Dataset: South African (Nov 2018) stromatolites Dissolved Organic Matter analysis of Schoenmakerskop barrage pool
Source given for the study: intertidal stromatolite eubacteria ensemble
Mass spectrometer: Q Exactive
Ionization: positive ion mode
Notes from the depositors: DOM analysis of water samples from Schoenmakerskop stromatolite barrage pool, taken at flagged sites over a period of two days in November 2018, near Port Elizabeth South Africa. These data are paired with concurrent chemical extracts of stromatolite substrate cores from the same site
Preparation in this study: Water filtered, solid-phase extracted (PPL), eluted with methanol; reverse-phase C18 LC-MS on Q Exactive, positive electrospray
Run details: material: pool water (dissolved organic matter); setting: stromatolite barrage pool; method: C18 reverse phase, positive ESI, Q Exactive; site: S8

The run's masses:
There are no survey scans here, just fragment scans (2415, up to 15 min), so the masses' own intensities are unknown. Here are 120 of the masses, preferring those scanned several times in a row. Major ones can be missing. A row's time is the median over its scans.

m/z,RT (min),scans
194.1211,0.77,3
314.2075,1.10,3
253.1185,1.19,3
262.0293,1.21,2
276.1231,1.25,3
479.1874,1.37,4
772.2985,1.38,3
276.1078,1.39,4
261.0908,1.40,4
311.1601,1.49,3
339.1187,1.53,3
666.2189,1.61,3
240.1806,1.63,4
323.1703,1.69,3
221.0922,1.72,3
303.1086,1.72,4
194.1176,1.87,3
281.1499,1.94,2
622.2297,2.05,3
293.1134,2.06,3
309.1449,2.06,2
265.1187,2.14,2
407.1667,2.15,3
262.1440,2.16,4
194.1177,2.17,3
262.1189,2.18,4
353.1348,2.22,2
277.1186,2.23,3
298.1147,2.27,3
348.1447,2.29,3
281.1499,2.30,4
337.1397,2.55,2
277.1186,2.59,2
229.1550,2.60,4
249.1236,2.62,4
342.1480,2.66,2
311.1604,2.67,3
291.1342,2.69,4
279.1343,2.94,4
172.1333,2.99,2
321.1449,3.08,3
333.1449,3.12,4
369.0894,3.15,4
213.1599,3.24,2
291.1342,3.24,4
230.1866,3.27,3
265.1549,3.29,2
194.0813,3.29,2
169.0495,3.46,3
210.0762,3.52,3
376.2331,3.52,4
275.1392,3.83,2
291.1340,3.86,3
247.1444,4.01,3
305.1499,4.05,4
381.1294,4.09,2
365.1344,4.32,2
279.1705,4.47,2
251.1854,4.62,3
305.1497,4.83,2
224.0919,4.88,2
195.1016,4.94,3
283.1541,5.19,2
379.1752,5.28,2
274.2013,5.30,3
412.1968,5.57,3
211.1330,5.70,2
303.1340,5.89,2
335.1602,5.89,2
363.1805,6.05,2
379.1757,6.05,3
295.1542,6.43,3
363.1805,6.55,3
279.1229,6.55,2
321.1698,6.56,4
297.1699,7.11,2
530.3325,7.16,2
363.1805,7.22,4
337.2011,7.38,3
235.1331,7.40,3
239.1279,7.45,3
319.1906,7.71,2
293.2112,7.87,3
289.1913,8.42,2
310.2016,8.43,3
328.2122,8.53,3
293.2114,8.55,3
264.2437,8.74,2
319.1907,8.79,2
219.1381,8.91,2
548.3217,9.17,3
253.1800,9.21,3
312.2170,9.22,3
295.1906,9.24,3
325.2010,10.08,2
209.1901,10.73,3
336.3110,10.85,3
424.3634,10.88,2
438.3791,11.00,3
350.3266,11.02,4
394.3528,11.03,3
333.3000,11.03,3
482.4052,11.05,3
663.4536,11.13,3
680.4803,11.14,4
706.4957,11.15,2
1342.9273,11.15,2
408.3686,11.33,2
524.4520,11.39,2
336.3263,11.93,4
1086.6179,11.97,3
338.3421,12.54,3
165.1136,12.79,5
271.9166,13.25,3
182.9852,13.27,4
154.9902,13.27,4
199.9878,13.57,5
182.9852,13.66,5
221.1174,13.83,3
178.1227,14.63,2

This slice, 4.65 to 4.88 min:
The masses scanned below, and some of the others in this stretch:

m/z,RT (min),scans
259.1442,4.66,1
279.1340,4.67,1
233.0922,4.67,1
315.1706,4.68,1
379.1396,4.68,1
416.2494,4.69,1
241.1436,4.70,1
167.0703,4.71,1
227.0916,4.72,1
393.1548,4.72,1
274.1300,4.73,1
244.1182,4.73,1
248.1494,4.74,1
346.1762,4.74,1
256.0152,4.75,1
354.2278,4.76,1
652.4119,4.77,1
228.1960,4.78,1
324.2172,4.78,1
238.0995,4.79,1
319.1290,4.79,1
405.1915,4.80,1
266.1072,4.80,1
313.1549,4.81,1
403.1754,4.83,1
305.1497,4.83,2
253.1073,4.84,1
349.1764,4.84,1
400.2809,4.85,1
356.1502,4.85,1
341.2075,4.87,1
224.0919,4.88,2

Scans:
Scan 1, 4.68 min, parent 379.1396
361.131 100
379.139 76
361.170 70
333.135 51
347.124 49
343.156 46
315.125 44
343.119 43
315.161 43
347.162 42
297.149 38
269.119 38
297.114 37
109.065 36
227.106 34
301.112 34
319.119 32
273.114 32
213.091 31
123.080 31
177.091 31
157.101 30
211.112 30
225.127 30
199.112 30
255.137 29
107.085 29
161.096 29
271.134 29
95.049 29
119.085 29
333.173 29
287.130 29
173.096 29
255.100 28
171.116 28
Ion formula C19H23O8+; adduct and structure open. A better scan would help confirm this.

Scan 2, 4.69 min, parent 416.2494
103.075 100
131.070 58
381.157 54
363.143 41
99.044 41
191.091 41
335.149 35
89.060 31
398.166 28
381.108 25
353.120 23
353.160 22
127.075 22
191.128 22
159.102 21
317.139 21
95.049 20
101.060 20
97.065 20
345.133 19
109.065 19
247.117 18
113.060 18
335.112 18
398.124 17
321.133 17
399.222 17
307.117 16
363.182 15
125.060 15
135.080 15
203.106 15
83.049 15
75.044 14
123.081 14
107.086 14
C17H38NO10+; most likely C17H34O10 as [M+NH4]+. No structure assigned.
Assigned peaks:
- 399.222 = C17H35O10+ (loss of NH3)
- 203.106 = C13H15O2+
- 191.128 = C9H19O4+
- 191.091 = C8H15O5+
- 159.102 = C8H15O3+
- 135.080 = C9H11O+
- 131.070 = C6H11O3+
- 127.075 = C7H11O2+
- 125.060 = C7H9O2+
- 123.081 = C8H11O+
- 113.060 = C6H9O2+
- 109.065 = C7H9O+
- 107.086 = C8H11+
- 103.075 = C5H11O2+
- 101.060 = C5H9O2+
- 99.044 = C5H7O2+
- 97.065 = C6H9O+
- 95.049 = C6H7O+
- 89.060 = C4H9O2+
- 83.049 = C5H7O+
- 75.044 = C3H7O2+

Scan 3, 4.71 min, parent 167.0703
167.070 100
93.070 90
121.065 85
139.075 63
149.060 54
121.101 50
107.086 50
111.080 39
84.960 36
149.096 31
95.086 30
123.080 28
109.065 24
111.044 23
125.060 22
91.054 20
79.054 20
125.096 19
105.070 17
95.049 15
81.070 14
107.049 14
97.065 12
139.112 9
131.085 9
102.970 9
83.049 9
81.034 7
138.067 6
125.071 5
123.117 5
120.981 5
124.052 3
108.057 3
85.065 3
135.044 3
Ion formula C9H11O3+; adduct and structure open. May be an in-source fragment.
Assigned peaks:
- 167.070 = precursor
- 149.060 = C9H9O2+ (loss of H2O)
- 139.075 = C8H11O2+ (loss of CO)
- 125.060 = C7H9O2+ (loss of C2H2O)
- 123.080 = C8H11O+ (loss of CO2)
- 121.065 = C8H9O+ (loss of CH2O2)
- 111.080 = C7H11O+ (loss of C2O2)
- 111.044 = C6H7O2+ (loss of C3H4O)
- 109.065 = C7H9O+ (loss of C2H2O2)
- 107.049 = C7H7O+ (loss of C2H4O2)
- 105.070 = C8H9+ (loss of CH2O3)
- 97.065 = C6H9O+ (loss of C3H2O2)
- 95.086 = C7H11+ (loss of C2O3)
- 95.049 = C6H7O+ (loss of C3H4O2)
- 93.070 = C7H9+ (loss of C2H2O3)
- 91.054 = C7H7+ (loss of C2H4O3)
- 83.049 = C5H7O+ (loss of C4H4O2)
- 81.070 = C6H9+ (loss of C3H2O3)
- 81.034 = C5H5O+ (loss of C4H6O2)
- 79.054 = C6H7+ (loss of C3H4O3)

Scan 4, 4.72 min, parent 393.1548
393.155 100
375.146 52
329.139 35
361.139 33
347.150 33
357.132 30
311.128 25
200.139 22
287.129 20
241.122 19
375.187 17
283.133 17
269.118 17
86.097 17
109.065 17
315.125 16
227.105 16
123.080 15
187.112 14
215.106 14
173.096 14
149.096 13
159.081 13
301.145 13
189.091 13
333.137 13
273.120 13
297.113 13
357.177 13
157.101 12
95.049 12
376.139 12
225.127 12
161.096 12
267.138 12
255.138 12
Neutral losses: HCl to 357.177, CH2O2 to 347.150, CH2O2 + H2O to 329.139. By mass alone: 157.101 C12H13+, 149.096 C10H13O+, 123.080 C8H11O+, 109.065 C7H9O+, 95.049 C6H7O+, 86.097 C5H12N+. No confident formula. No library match.

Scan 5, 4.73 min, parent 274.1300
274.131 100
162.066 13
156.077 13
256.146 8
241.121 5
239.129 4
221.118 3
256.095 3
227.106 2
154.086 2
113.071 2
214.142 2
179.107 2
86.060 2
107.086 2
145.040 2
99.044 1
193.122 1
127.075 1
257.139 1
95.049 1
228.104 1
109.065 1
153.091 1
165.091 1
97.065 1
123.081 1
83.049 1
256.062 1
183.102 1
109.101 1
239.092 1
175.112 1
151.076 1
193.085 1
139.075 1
Tentatively 6-anilino-4-morpholin-4-yl-1H-1,3,5-triazin-2-one, O=c1nc(N2CCOCC2)nc(Nc2ccccc2)[nH]1 (C13H15N5O2, [M+H]+). A better scan would help confirm this.
Assigned peaks:
- 274.131 = precursor
- 256.095 = C13H12N4O2+•
- 165.091 = C10H13O2+
- 162.066 = C8H8N3O+
- 156.077 = C6H10N3O2+
- 154.086 = C8H12NO2+
- 153.091 = C9H13O2+
- 151.076 = C9H11O2+
- 145.040 = C8H5N2O+
- 139.075 = C8H11O2+
- 127.075 = C7H11O2+
- 123.081 = C8H11O+
- 113.071 = C5H9N2O+
- 109.101 = C8H13+
- 109.065 = C7H9O+
- 107.086 = C8H11+
- 99.044 = C5H7O2+
- 97.065 = C6H9O+
- 95.049 = C6H7O+
- 86.060 = C4H8NO+
- 83.049 = C5H7O+
Ranked candidates for C13H15N5O2 [M+H]+:
- 0.65 6-anilino-4-morpholin-4-yl-1H-1,3,5-triazin-2-one, O=c1nc(N2CCOCC2)nc(Nc2ccccc2)[nH]1
- 0.35 none of these

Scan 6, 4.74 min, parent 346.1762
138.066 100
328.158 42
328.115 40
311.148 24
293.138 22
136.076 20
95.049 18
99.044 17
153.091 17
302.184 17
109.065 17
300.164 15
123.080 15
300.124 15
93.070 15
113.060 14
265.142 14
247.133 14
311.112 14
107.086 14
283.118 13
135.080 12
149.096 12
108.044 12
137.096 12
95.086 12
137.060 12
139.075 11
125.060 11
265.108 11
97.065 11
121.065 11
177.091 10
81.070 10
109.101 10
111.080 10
By mass alone: 153.091 C9H13O2+, 149.096 C10H13O+, 138.066 C6H8N3O+, 137.096 C9H13O+, 137.060 C8H9O2+, 136.076 C8H10NO+, 135.080 C9H11O+, 125.060 C7H9O2+, 123.080 C8H11O+, 121.065 C8H9O+, 113.060 C6H9O2+, 111.080 C7H11O+, 109.101 C8H13+, 109.065 C7H9O+, 108.044 C6H6NO+, 107.086 C8H11+, 99.044 C5H7O2+, 97.065 C6H9O+, 95.086 C7H11+, 95.049 C6H7O+, 93.070 C7H9+, 81.070 C6H9+. No confident formula. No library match.

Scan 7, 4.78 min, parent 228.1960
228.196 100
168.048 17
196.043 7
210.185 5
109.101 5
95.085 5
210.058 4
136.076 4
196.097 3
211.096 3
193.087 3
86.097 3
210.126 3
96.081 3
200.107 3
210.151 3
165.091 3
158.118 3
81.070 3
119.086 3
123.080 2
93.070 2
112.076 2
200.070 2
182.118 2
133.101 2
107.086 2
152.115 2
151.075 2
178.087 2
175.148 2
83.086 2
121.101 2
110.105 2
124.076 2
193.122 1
Best ion formula, uncertain: C13H26NO2+. The call may need more than this one scan.

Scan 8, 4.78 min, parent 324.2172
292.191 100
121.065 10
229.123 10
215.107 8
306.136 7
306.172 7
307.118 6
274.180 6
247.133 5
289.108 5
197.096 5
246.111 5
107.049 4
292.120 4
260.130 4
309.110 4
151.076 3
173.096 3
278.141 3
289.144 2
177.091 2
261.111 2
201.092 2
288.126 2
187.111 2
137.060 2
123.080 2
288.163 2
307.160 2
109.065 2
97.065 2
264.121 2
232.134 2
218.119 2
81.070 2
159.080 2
Best ion formula, uncertain: C18H30NO4+.
Assigned peaks:
- 292.191 = C17H26NO3+ (loss of CH4O)
- 274.180 = C17H24NO2+
- 247.133 = C15H19O3+
- 229.123 = C15H17O2+
- 121.065 = C8H9O+

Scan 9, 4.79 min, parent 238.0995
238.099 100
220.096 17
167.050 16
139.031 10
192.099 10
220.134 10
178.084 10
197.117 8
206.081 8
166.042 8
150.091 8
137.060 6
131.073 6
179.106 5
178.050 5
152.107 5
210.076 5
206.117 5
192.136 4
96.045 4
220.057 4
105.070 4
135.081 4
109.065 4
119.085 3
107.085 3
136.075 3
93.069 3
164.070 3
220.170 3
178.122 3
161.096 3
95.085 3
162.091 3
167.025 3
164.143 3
Ion formula C13H17ClNO+; adduct and structure open. A better scan would help confirm this.
Assigned peaks:
- 238.099 = precursor
- 178.122 = C11H16NO+ (loss of C2HCl)
- 167.050 = C9H10ClN+•
- 167.025 = C9H8ClO+ (loss of C4H9N)
- 166.042 = C9H9ClN+ (loss of C4H8O)
- 162.091 = C10H12NO+ (loss of C3H5Cl)
- 161.096 = C11H13O+ (loss of C2H4ClN)
- 152.107 = C9H14NO+ (loss of C4H3Cl)
- 150.091 = C9H12NO+ (loss of C4H5Cl)
- 139.031 = C8H8Cl+ (loss of C5H9NO)
- 136.075 = C8H10NO+
- 135.081 = C9H11O+
- 131.073 = C9H9N+•
- 119.085 = C9H11+
- 109.065 = C7H9O+
- 107.085 = C8H11+
- 105.070 = C8H9+
- 96.045 = C5H6NO+
- 95.085 = C7H11+
- 93.069 = C7H9+

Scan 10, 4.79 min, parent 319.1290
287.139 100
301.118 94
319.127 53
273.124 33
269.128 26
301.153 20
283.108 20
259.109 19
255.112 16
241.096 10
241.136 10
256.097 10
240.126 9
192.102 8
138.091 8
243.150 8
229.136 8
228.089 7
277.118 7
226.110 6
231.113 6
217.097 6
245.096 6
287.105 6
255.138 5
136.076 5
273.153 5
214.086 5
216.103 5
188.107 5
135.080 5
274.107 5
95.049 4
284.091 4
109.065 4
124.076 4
Best ion formula, uncertain: C16H19N2O5+.

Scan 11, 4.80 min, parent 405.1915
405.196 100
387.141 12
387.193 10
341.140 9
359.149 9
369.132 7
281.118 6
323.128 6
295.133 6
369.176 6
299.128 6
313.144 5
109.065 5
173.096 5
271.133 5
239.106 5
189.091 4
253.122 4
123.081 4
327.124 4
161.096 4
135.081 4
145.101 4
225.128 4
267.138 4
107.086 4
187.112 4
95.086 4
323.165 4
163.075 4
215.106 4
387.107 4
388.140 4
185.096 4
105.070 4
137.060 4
Likely metal adduct ion.

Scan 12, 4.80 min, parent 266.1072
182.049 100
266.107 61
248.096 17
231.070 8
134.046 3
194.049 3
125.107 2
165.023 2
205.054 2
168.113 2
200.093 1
Likely CSc1nc(NCC=C(C)CO)c2[nH]cnc2n1 (C11H15N5OS, [M+H]+). Likely class: Imidazopyrimidines.
Assigned peaks:
- 266.107 = precursor
- 248.096 = C11H14N5S+ (loss of H2O)
- 231.070 = C11H11N4S+ (loss of H2O + NH3)
- 182.049 = C6H8N5S+ (loss of C5H8O)
Ranked candidates for C11H15N5OS [M+H]+:
- 0.80 CSc1nc(NCC=C(C)CO)c2[nH]cnc2n1
- 0.20 none of these

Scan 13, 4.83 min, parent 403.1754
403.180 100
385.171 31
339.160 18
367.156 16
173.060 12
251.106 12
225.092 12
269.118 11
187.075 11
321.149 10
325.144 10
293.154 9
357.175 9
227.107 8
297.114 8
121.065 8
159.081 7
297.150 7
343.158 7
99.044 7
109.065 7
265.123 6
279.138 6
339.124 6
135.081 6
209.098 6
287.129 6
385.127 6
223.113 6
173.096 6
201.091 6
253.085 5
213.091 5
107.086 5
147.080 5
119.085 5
Neutral losses: CH2O2 + H2O to 339.160, C6H12O6 to 223.113. By mass alone: 135.081 C9H11O+, 121.065 C8H9O+, 119.085 C9H11+, 109.065 C7H9O+, 107.086 C8H11+, 99.044 C5H7O2+. No confident formula. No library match.

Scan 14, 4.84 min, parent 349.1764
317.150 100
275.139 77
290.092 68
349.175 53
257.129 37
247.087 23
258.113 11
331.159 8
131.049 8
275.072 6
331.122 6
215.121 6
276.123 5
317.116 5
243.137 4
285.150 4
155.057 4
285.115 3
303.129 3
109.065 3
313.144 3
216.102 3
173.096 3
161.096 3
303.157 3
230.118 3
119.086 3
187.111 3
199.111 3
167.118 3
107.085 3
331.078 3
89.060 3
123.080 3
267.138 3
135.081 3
Best ion formula, uncertain: C18H25N2O5+.
Assigned peaks:
- 349.175 = precursor
- 317.150 = C17H21N2O4+ (loss of CH4O)
- 276.123 = C15H18NO4+ (loss of C3H7NO)
- 275.139 = C15H19N2O3+ (loss of C3H6O2)
- 258.113 = C15H16NO3+ (loss of C3H9NO2)
- 257.129 = C15H17N2O2+ (loss of C3H8O3)
- 247.087 = C16H11N2O+
- 131.049 = C9H7O+

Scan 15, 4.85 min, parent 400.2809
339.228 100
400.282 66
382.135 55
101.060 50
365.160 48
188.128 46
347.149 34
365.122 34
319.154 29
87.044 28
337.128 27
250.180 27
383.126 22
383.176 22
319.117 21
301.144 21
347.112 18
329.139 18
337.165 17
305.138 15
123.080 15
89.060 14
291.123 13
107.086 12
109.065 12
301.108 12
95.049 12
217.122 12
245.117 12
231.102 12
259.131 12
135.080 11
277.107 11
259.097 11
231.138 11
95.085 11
By mass alone: 135.080 C9H11O+, 123.080 C8H11O+, 109.065 C7H9O+, 107.086 C8H11+, 101.060 C5H9O2+, 95.085 C7H11+, 95.049 C6H7O+, 89.060 C4H9O2+, 87.044 C4H7O2+. No confident formula. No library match.

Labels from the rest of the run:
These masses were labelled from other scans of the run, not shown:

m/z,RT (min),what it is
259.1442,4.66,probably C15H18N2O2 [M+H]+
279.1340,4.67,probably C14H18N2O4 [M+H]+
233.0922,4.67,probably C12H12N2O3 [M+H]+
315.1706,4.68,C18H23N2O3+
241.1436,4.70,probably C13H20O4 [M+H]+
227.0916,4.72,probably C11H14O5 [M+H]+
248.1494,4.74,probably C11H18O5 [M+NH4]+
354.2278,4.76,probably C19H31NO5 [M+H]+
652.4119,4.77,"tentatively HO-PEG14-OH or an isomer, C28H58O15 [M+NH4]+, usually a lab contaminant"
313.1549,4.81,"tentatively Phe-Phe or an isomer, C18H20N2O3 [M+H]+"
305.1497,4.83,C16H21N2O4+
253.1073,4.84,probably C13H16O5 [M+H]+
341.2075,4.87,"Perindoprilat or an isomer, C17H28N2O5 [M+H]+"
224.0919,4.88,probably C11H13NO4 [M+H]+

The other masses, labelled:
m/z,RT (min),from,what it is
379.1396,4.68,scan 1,probably C19H23O8+
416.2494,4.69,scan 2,probably C17H34O10 [M+NH4]+
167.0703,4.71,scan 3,C9H11O3+
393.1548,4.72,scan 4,unknown
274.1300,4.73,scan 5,"tentatively 6-anilino-4-morpholin-4-yl-1H-1,3,5-triazin-2-one, C13H15N5O2 [M+H]+"
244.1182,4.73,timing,probably [M+NH4]+ of the molecule that gives 227.0916 (C11H14O5)
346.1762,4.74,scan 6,unknown
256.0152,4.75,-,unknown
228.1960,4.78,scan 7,tentatively C13H26NO2+
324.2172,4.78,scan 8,tentatively C18H30NO4+
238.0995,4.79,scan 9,probably C13H17ClNO+
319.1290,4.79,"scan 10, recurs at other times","tentatively C16H19N2O5+ (perhaps background, or a peak's tail)"
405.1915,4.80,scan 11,probably a metal adduct ion
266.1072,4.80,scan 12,"likely CSc1nc(NCC=C(C)CO)c2[nH]cnc2n1, C11H15N5OS [M+H]+"
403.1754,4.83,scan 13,unknown
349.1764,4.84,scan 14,tentatively C18H25N2O5+
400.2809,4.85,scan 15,unknown
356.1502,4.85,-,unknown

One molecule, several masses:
- At 4.72 min, 2 masses probably come from one molecule, C11H14O5: 227.0916 [M+H]+ and 244.1182 [M+NH4]+.